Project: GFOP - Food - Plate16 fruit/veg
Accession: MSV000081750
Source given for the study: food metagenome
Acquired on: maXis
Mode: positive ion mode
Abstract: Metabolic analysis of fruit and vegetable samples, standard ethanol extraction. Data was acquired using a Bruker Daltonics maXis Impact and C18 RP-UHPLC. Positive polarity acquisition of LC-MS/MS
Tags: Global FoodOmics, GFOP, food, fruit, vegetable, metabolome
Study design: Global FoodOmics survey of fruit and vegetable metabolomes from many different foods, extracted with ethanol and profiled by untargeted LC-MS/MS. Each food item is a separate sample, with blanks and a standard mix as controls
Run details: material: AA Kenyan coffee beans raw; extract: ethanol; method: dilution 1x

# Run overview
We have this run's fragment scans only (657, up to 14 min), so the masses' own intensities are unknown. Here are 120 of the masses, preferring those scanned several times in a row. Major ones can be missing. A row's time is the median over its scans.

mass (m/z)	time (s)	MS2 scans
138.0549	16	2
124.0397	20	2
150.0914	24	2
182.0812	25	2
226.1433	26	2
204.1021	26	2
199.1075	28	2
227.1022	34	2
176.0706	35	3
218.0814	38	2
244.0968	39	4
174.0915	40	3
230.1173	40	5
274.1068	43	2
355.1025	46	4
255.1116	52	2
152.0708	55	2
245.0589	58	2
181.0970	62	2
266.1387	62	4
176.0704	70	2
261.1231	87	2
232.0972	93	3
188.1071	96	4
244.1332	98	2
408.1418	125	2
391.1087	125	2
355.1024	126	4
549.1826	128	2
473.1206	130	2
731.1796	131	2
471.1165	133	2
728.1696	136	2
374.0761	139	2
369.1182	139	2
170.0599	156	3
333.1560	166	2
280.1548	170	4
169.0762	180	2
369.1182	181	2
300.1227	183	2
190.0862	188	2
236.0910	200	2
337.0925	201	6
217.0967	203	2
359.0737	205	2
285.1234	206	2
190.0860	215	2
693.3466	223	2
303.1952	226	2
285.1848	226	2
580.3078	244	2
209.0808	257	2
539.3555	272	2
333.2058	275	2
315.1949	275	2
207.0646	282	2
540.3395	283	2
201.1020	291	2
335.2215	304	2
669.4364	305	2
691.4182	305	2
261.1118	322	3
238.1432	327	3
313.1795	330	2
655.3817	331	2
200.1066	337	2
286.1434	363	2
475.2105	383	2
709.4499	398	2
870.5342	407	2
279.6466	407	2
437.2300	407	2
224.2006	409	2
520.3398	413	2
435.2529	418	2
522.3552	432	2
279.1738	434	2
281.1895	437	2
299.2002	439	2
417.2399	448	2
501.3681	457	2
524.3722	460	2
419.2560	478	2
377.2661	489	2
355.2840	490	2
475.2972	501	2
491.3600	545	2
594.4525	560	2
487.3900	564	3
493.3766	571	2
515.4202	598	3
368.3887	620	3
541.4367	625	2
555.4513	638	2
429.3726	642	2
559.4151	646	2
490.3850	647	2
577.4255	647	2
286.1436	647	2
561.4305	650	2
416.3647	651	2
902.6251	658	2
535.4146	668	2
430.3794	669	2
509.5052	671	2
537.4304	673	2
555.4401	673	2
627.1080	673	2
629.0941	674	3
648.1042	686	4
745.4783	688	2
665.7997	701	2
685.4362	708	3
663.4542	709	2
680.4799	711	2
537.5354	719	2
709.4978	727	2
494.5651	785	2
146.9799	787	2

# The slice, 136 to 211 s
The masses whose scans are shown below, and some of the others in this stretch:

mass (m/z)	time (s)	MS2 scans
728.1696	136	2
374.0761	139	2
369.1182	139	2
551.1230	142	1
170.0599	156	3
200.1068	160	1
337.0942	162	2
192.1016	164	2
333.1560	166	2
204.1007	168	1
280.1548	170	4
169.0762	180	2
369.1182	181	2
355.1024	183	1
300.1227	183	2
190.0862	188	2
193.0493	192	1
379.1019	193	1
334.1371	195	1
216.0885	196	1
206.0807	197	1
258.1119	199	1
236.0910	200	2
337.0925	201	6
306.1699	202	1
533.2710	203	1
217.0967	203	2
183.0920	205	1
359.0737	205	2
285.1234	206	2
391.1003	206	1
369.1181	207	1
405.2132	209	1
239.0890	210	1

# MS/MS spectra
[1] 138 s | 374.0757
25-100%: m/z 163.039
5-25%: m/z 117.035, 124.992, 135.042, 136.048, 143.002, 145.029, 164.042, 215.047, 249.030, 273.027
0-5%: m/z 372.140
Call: Unknown.

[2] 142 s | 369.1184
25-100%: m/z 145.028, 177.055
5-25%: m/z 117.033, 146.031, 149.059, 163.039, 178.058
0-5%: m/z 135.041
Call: [M+H]+ of C17H20O9; best candidate, uncertain: 3-O-Feruloylquinic acid, COc1cc(C=CC(=O)OC2CC(O)(C(=O)O)CC(O)C2O)ccc1O. (p = 0.69).
Ranked candidates for C17H20O9 [M+H]+: 3-O-Feruloylquinic acid, COc1cc(C=CC(=O)OC2CC(O)(C(=O)O)CC(O)C2O)ccc1O (69%) | COc1ccc(C=CC(=O)OC2CC(O)(C(=O)O)CC(O)C2O)cc1O (8%) | 4-Feruloylquinic acid, COc1cc(C=CC(=O)OC2C(O)CC(O)(C(=O)O)CC2O)ccc1O (4%) | other (19%)
Peak assignments: 117.033 C8H5O+ | 145.028 C9H5O2+ | 149.059 C9H9O2+ | 163.039 C9H7O3+ | 177.055 C10H9O3+

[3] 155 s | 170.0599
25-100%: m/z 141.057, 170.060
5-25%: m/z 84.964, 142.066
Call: Likely formula C11H7NO ([M+H]+, ion C11H8NO+). (p = 0.91).
Ranked candidates for C11H7NO [M+H]+: cyclopenta[g][1,4]benzoxazine, c1cc2cc3nccoc3cc2c1 (11%) | benzo[cd]indol-3-ol, Oc1ccc2cccc3c2c1C=N3 (4%) | 1H-cyclopropa[c]quinoline-5-carbaldehyde, O=Cc1ccc2c3c(cnc2c1)C3 (3%) | pyrano[4,3-b]indole, c1ccc2c3coccc-3nc2c1 (3%) | other (79%)
Peak assignments: 141.057 C10H7N+• | 142.066 C10H8N+ (CO lost) | 170.060 precursor

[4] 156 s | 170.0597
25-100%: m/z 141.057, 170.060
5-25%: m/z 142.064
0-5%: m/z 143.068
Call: The ion is C11H8NO+. (p = 0.99).
Peak assignments: 141.057 C10H7N+• | 170.060 precursor

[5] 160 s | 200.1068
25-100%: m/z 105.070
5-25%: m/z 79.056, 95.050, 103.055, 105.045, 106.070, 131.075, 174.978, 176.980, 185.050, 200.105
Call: Best ion formula, uncertain: C13H14NO+. This spectrum alone may not be enough to confirm it. (p = 0.83).
Peak assignments: 95.050 C6H7O+ | 103.055 C8H7+ (C5H7NO lost) | 105.070 C8H9+ (C5H5NO lost) | 200.105 precursor

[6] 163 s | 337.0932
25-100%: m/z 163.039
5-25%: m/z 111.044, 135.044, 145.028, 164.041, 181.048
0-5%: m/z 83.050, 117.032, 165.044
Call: Likely formula C16H16O8 ([M+H]+, ion C16H17O8+). (p = 0.81). Likely class: Cinnamic acids and derivatives.
Ranked candidates for C16H16O8 [M+H]+: Dactylifric acid, O=C(C=Cc1ccc(O)c(O)c1)OC1C=C(C(=O)O)CC(O)C1O (14%) | 3-Caffeoylquinic acid lactone, O=C(C=Cc1ccc(O)c(O)c1)OC1CC2(O)CC(OC2=O)C1O (9%) | 4-o-caffeoylshikimic acid, O=C(C=Cc1ccc(O)c(O)c1)OC1C(O)C=C(C(=O)O)CC1O (7%) | O=C(C=Cc1ccc(O)c(O)c1)OC12CC(O)C(O)C(C1)OC2=O (5%) | other (65%)
Peak assignments: 111.044 C6H7O2+ | 135.044 C8H7O2+ | 145.028 C9H5O2+ | 163.039 C9H7O3+

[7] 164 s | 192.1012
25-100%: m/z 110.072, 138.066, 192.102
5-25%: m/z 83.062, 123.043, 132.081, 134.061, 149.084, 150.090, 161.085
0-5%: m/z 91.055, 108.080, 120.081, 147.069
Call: The ion is C11H14NO2+. A better scan would help confirm this.

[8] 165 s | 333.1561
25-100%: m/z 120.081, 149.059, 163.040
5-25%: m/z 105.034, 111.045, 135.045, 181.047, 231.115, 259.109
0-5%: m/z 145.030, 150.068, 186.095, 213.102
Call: Best ion formula, uncertain: C16H21N4O4+. This spectrum alone may not be enough to confirm it. (p = 0.62).
Ranked candidates for C16H20N4O4 [M+H]+: Glutaminyl-tryptophan, NC(=O)CCC(N)C(=O)NC(Cc1c[nH]c2ccccc12)C(=O)O (33%) | other (67%)
Peak assignments: 105.034 C7H5O+ | 111.045 C6H7O2+ | 120.081 C8H10N+ | 135.045 C8H7O2+ | 149.059 C9H9O2+ | 163.040 C9H7O3+ | 213.102 C13H13N2O+ | 259.109 C14H15N2O3+ (C2H6N2O lost)

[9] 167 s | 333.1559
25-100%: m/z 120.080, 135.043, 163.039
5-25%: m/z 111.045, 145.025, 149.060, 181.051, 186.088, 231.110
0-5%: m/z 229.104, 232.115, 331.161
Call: Tentative formulas, best first: C16H21N4O4+, score 0.58. If right, neutral C16H20N4O4, [M+H]+. Under C16H21N4O4+: fragment formulas: 186.088 C7H12N3O3+, 163.039 C9H7O3+, 149.060 C9H9O2+, 145.025 C4H5N2O4+, 120.080 C8H10N+, 111.045 C6H7O2+.

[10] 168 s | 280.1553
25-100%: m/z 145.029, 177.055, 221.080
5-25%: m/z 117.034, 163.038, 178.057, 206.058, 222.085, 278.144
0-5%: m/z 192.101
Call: The ion is C15H22NO4+.

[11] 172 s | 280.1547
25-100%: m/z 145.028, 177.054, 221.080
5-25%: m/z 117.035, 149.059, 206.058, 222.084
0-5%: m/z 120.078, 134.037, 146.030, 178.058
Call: The ion is C15H22NO4+.

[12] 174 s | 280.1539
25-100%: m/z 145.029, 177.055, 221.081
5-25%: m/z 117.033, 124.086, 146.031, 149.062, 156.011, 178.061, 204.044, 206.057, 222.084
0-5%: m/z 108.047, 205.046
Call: Likely Feruloylcholine, COc1cc(C=CC(=O)OCC[N+](C)(C)C)ccc1O (C15H22NO4, [M]+). (p = 0.76).
Ranked candidates for C15H22NO4 [M]+: Feruloylcholine, COc1cc(C=CC(=O)OCC[N+](C)(C)C)ccc1O (76%) | COc1ccc(C=CC(=O)OCC[N+](C)(C)C)cc1O (5%) | other (19%)
Peak assignments: 117.033 C8H5O+ | 145.029 C9H5O2+ | 177.055 C10H9O3+ feruloyl acylium | 221.081 C12H13O4+ (piece *CCOC(=O)C=Cc1ccc(O)c(OC)c1)

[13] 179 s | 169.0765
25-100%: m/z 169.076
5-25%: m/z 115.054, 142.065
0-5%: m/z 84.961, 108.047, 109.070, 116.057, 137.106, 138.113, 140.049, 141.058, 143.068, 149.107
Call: Neutral losses: HCN to 142.065. Tentative formulas, best first: C11H9N2+, score 0.60. If right, neutral C11H8N2, [M+H]+. Under C11H9N2+: assigned ions: 142.065 C10H8N+, 140.049 C10H6N+, 115.054 C9H7+.

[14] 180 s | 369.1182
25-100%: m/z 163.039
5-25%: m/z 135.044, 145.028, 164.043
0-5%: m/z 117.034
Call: Likely formula C17H20O9 ([M+H]+, ion C17H21O9+). (p = 0.99).
Peak assignments: 117.034 C8H5O+ | 135.044 C8H7O2+ | 145.028 C9H5O2+ | 163.039 C9H7O3+

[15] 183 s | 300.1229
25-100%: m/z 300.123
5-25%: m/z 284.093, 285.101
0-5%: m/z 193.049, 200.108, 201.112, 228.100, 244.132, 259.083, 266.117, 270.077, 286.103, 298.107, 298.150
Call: The ion is C17H18NO4+.

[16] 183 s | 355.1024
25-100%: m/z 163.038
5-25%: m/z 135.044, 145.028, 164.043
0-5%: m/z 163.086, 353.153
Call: [M+H]+, C16H18O9, O=C(C=Cc1ccc(O)c(O)c1)OC1CC(O)(C(=O)O)CC(O)C1O, Chlorogenic Acid [level 2] Alternative with the same formula: Cryptochlorogenic acid (O=C(C=Cc1ccc(O)c(O)c1)OC1C(O)CC(O)(C(=O)O)CC1O).
Peak assignments: 135.044 C8H7O2+ | 145.028 C9H5O2+ | 163.038 C9H7O3+

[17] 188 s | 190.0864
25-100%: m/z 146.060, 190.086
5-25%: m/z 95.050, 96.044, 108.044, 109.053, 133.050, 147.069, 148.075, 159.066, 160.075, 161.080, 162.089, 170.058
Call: The ion is C11H12NO2+. (p = 0.98).
Peak assignments: 95.050 C6H7O+ (C5H5NO lost) | 96.044 C5H6NO+ (C6H6O lost) | 108.044 C6H6NO+ (C5H6O lost) | 109.053 C6H7NO+• | 146.060 C9H8NO+ (C2H4O lost) | 148.075 C9H10NO+ (C2H2O lost) | 190.086 precursor

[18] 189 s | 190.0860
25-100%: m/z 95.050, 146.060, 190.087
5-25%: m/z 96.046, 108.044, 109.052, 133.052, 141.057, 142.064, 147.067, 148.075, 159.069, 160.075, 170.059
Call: The ion is C11H12NO2+. (p = 0.98).
Peak assignments: 95.050 C6H7O+ (C5H5NO lost) | 108.044 C6H6NO+ (C5H6O lost) | 109.052 C6H7NO+• | 133.052 C8H7NO+• | 141.057 C10H7N+• | 146.060 C9H8NO+ (C2H4O lost) | 148.075 C9H10NO+ (C2H2O lost) | 190.087 precursor

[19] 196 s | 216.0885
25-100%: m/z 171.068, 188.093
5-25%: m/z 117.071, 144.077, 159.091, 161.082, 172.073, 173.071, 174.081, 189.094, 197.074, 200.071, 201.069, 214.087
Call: Neutral losses: CO to 188.093, CH3NO to 171.068. By mass alone: 161.082 C8H9N4+, 159.091 C10H11N2+.

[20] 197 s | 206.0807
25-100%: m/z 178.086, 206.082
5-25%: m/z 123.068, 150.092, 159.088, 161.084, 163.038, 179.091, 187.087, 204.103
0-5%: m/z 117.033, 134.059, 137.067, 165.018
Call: The ion is C11H12NO3+. (p = 0.99).
Peak assignments: 117.033 C8H5O+ (C3H7NO2 lost) | 150.092 C9H12NO+ (C2O2 lost) | 178.086 C10H12NO2+ (CO lost) | 206.082 precursor

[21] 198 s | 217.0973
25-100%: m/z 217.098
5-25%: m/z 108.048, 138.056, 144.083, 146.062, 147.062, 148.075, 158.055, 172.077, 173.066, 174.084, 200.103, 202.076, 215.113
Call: The ion is C12H13N2O2+.

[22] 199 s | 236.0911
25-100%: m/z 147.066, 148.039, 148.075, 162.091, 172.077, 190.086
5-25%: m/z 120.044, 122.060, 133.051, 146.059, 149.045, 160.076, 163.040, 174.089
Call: Likely formula C12H13NO4 ([M+H]+, ion C12H14NO4+). (p = 0.95).
Peak assignments: 120.044 C7H6NO+ | 122.060 C7H8NO+ | 146.059 C9H8NO+ (C3H6O3 lost) | 148.039 C8H6NO2+ (C4H8O2 lost) | 148.075 C9H10NO+ (C3H4O3 lost) | 160.076 C10H10NO+ (C2H4O3 lost) | 162.091 C10H12NO+ (C2H2O3 lost) | 163.040 C9H7O3+ (C3H7NO lost) | 172.077 C11H10NO+ (CH2O2 + H2O lost) | 190.086 C11H12NO2+ (CH2O2 lost)

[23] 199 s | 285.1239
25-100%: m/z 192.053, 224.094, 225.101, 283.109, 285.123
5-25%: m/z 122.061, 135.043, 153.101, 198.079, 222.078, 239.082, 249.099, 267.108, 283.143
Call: Best ion formula, uncertain: C16H17N2O3+.

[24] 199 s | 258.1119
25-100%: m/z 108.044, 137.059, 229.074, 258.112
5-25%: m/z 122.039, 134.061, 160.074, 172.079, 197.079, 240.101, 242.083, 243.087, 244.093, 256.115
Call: Likely formula C15H15NO3 ([M+H]+, ion C15H16NO3+). (p = 0.76).
Ranked candidates for C15H15NO3 [M+H]+: N-[(4-hydroxy-3-methoxyphenyl)methyl]benzamide, COc1cc(CNC(=O)c2ccccc2)ccc1O (15%) | 2-methoxy-6-[(2-methoxyphenyl)iminomethyl]phenol, COc1ccccc1N=Cc1cccc(OC)c1O (7%) | other (78%)
Peak assignments: 108.044 C6H6NO+ | 134.061 C8H8NO+ | 137.059 C8H9O2+ | 229.074 C13H11NO3+• | 240.101 C15H14NO2+ (H2O lost) | 258.112 precursor

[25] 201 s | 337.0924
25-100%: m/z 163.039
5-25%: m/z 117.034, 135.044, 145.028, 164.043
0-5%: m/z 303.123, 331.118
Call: Likely formula C16H16O8 ([M+H]+, ion C16H17O8+). (p = 0.81).
Ranked candidates for C16H16O8 [M+H]+: Dactylifric acid, O=C(C=Cc1ccc(O)c(O)c1)OC1C=C(C(=O)O)CC(O)C1O (14%) | 3-Caffeoylquinic acid lactone, O=C(C=Cc1ccc(O)c(O)c1)OC1CC2(O)CC(OC2=O)C1O (9%) | 4-o-caffeoylshikimic acid, O=C(C=Cc1ccc(O)c(O)c1)OC1C(O)C=C(C(=O)O)CC1O (7%) | O=C(C=Cc1ccc(O)c(O)c1)OC12CC(O)C(O)C(C1)OC2=O (5%) | other (65%)
Peak assignments: 117.034 C8H5O+ | 135.044 C8H7O2+ | 145.028 C9H5O2+ | 163.039 C9H7O3+

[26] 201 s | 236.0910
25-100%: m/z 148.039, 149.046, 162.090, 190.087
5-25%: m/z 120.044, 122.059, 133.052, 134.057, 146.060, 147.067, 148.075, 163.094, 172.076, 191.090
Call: Likely formula C12H13NO4 ([M+H]+, ion C12H14NO4+). (p = 0.98).
Peak assignments: 120.044 C7H6NO+ | 146.060 C9H8NO+ (C3H6O3 lost) | 147.067 C9H9NO+• | 148.039 C8H6NO2+ (C4H8O2 lost) | 149.046 C8H7NO2+• | 172.076 C11H10NO+ (CH2O2 + H2O lost) | 190.087 C11H12NO2+ (CH2O2 lost)

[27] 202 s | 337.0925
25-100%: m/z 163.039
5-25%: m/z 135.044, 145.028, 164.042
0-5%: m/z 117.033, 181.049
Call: Likely formula C16H16O8 ([M+H]+, ion C16H17O8+). (p = 0.81).
Ranked candidates for C16H16O8 [M+H]+: Dactylifric acid, O=C(C=Cc1ccc(O)c(O)c1)OC1C=C(C(=O)O)CC(O)C1O (14%) | 3-Caffeoylquinic acid lactone, O=C(C=Cc1ccc(O)c(O)c1)OC1CC2(O)CC(OC2=O)C1O (9%) | 4-o-caffeoylshikimic acid, O=C(C=Cc1ccc(O)c(O)c1)OC1C(O)C=C(C(=O)O)CC1O (7%) | O=C(C=Cc1ccc(O)c(O)c1)OC12CC(O)C(O)C(C1)OC2=O (5%) | other (65%)
Peak assignments: 135.044 C8H7O2+ | 145.028 C9H5O2+ | 163.039 C9H7O3+

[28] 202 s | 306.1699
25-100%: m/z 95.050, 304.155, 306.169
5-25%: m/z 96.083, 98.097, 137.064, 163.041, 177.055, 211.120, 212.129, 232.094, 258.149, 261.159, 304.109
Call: Likely formula C17H23NO4 ([M+H]+, ion C17H24NO4+). (p = 0.77).
Peak assignments: 95.050 C6H7O+ | 98.097 C6H12N+ | 177.055 C10H9O3+ | 211.120 C11H17NO3+• | 258.149 C16H20NO2+ (CH4O2 lost) | 306.169 precursor

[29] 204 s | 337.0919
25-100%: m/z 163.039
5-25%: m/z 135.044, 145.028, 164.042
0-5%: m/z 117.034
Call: Likely formula C16H16O8 ([M+H]+, ion C16H17O8+). (p = 0.81).
Ranked candidates for C16H16O8 [M+H]+: Dactylifric acid, O=C(C=Cc1ccc(O)c(O)c1)OC1C=C(C(=O)O)CC(O)C1O (14%) | 3-Caffeoylquinic acid lactone, O=C(C=Cc1ccc(O)c(O)c1)OC1CC2(O)CC(OC2=O)C1O (9%) | 4-o-caffeoylshikimic acid, O=C(C=Cc1ccc(O)c(O)c1)OC1C(O)C=C(C(=O)O)CC1O (7%) | O=C(C=Cc1ccc(O)c(O)c1)OC12CC(O)C(O)C(C1)OC2=O (5%) | other (65%)
Peak assignments: 117.034 C8H5O+ | 135.044 C8H7O2+ | 145.028 C9H5O2+ | 163.039 C9H7O3+

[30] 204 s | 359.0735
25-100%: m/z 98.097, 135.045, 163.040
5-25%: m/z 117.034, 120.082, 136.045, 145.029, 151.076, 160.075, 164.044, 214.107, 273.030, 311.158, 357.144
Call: Appears at about the same time as scan 25, and together they fit one molecule, C16H16O8, as [M+H]+ there and [M+Na]+ here. Tentatively Dattelic acid, O=C(C=Cc1ccc(O)c(O)c1)OC1CC(C(=O)O)=CC(O)C1O or a related isomer (C16H16O8, [M+Na]+). (p = 0.55).
Ranked candidates for C16H16O8 [M+Na]+: Dattelic acid, O=C(C=Cc1ccc(O)c(O)c1)OC1CC(C(=O)O)=CC(O)C1O (20%) | 3-Caffeoylquinic acid lactone, O=C(C=Cc1ccc(O)c(O)c1)OC1CC2(O)CC(OC2=O)C1O (8%) | O=C(C=Cc1ccc(O)c(O)c1)OC(=O)C1=CC(O)C(O)C(O)C1 (6%) | O=C(C=Cc1ccc(O)c(O)c1)OC12CC(O)C(O)C(C1)OC2=O (6%) | 4-o-caffeoylshikimic acid, O=C(C=Cc1ccc(O)c(O)c1)OC1C(O)C=C(C(=O)O)CC1O (6%) | other (54%)
Peak assignments: 117.034 C8H5O+ | 135.045 C8H7O2+ | 145.029 C9H5O2+ | 151.076 C9H11O2+ | 163.040 C9H7O3+

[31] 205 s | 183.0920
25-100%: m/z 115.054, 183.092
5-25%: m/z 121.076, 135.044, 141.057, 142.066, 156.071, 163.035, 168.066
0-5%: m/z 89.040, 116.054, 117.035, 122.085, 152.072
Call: Likely formula C12H10N2 ([M+H]+, ion C12H11N2+).

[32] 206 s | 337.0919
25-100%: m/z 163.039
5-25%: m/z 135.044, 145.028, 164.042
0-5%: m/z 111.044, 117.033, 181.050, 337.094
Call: Comes out with scan 30, and together they fit one molecule, C16H16O8, as [M+Na]+ there and [M+H]+ here. That would make the ion C16H17O8+.
Ranked candidates for C16H16O8 [M+H]+: Dactylifric acid, O=C(C=Cc1ccc(O)c(O)c1)OC1C=C(C(=O)O)CC(O)C1O (14%) | 3-Caffeoylquinic acid lactone, O=C(C=Cc1ccc(O)c(O)c1)OC1CC2(O)CC(OC2=O)C1O (9%) | 4-o-caffeoylshikimic acid, O=C(C=Cc1ccc(O)c(O)c1)OC1C(O)C=C(C(=O)O)CC1O (7%) | O=C(C=Cc1ccc(O)c(O)c1)OC12CC(O)C(O)C(C1)OC2=O (5%) | other (65%)
Peak assignments: 117.033 C8H5O+ | 135.044 C8H7O2+ | 145.028 C9H5O2+ | 163.039 C9H7O3+ | 337.094 precursor

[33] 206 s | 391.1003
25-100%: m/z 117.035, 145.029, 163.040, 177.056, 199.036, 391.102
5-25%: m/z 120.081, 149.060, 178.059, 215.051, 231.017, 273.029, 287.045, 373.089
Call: By mass alone: 120.081 C8H10N+. Often a marker: 120.081 (phenylalanine immonium); isomers are possible.

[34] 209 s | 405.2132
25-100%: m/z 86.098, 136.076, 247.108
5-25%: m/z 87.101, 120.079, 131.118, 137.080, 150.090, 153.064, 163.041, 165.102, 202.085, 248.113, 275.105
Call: Likely formula C20H28N4O5 ([M+H]+, ion C20H29N4O5+). (p = 0.95).
Peak assignments: 131.118 C6H15N2O+ | 136.076 C8H10NO+ | 165.102 C9H13N2O+ | 247.108 C13H15N2O3+

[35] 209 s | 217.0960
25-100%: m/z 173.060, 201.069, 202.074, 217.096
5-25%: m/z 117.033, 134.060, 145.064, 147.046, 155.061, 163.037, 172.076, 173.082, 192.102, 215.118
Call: Best ion formula, uncertain: C12H13N2O2+. A better scan would help confirm this.

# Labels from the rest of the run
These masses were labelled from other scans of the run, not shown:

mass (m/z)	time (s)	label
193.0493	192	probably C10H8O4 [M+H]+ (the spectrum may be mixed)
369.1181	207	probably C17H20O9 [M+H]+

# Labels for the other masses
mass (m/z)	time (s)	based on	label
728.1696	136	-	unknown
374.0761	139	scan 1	unknown
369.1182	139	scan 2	tentatively 3-O-Feruloylquinic acid, C17H20O9 [M+H]+
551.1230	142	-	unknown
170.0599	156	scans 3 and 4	probably C11H7NO [M+H]+
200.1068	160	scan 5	tentatively C13H14NO+
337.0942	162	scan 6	probably C16H16O8 [M+H]+
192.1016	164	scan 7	probably C11H14NO2+
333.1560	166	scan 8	tentatively C16H21N4O4+
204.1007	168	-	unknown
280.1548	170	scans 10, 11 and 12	likely Feruloylcholine, C15H22NO4 [M]+
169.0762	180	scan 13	unknown
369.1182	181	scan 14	probably C17H20O9 [M+H]+
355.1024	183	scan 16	putatively Chlorogenic Acid or an isomer, C16H18O9 [M+H]+
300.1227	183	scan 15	probably C17H18NO4+
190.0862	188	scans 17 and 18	C11H12NO2+
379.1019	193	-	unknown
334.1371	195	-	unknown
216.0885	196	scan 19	unknown
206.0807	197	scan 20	C11H12NO3+
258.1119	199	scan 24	probably C15H15NO3 [M+H]+
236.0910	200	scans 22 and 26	probably C12H13NO4 [M+H]+
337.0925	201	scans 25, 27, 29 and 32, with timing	probably [M+H]+ of the molecule that gives 359.0737 (tentatively Dattelic acid or an isomer)
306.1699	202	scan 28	probably C17H23NO4 [M+H]+
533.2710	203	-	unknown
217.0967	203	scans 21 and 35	probably C12H13N2O2+
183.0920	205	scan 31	probably C12H10N2 [M+H]+
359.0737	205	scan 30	tentatively Dattelic acid or an isomer, C16H16O8 [M+Na]+
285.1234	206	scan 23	tentatively C16H17N2O3+
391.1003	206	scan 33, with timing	probably [M+Na]+ of the molecule that gives 369.1181 (C17H20O9)
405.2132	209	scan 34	probably C20H28N4O5 [M+H]+
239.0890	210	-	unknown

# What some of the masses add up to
- At 205 s, 2 masses probably come from one molecule, tentatively Dattelic acid or an isomer (C16H16O8): 359.0737 [M+Na]+ and 337.0925 [M+H]+.
- At 207 s, 2 masses probably come from one molecule, C17H20O9: 369.1181 [M+H]+ and 391.1003 [M+Na]+.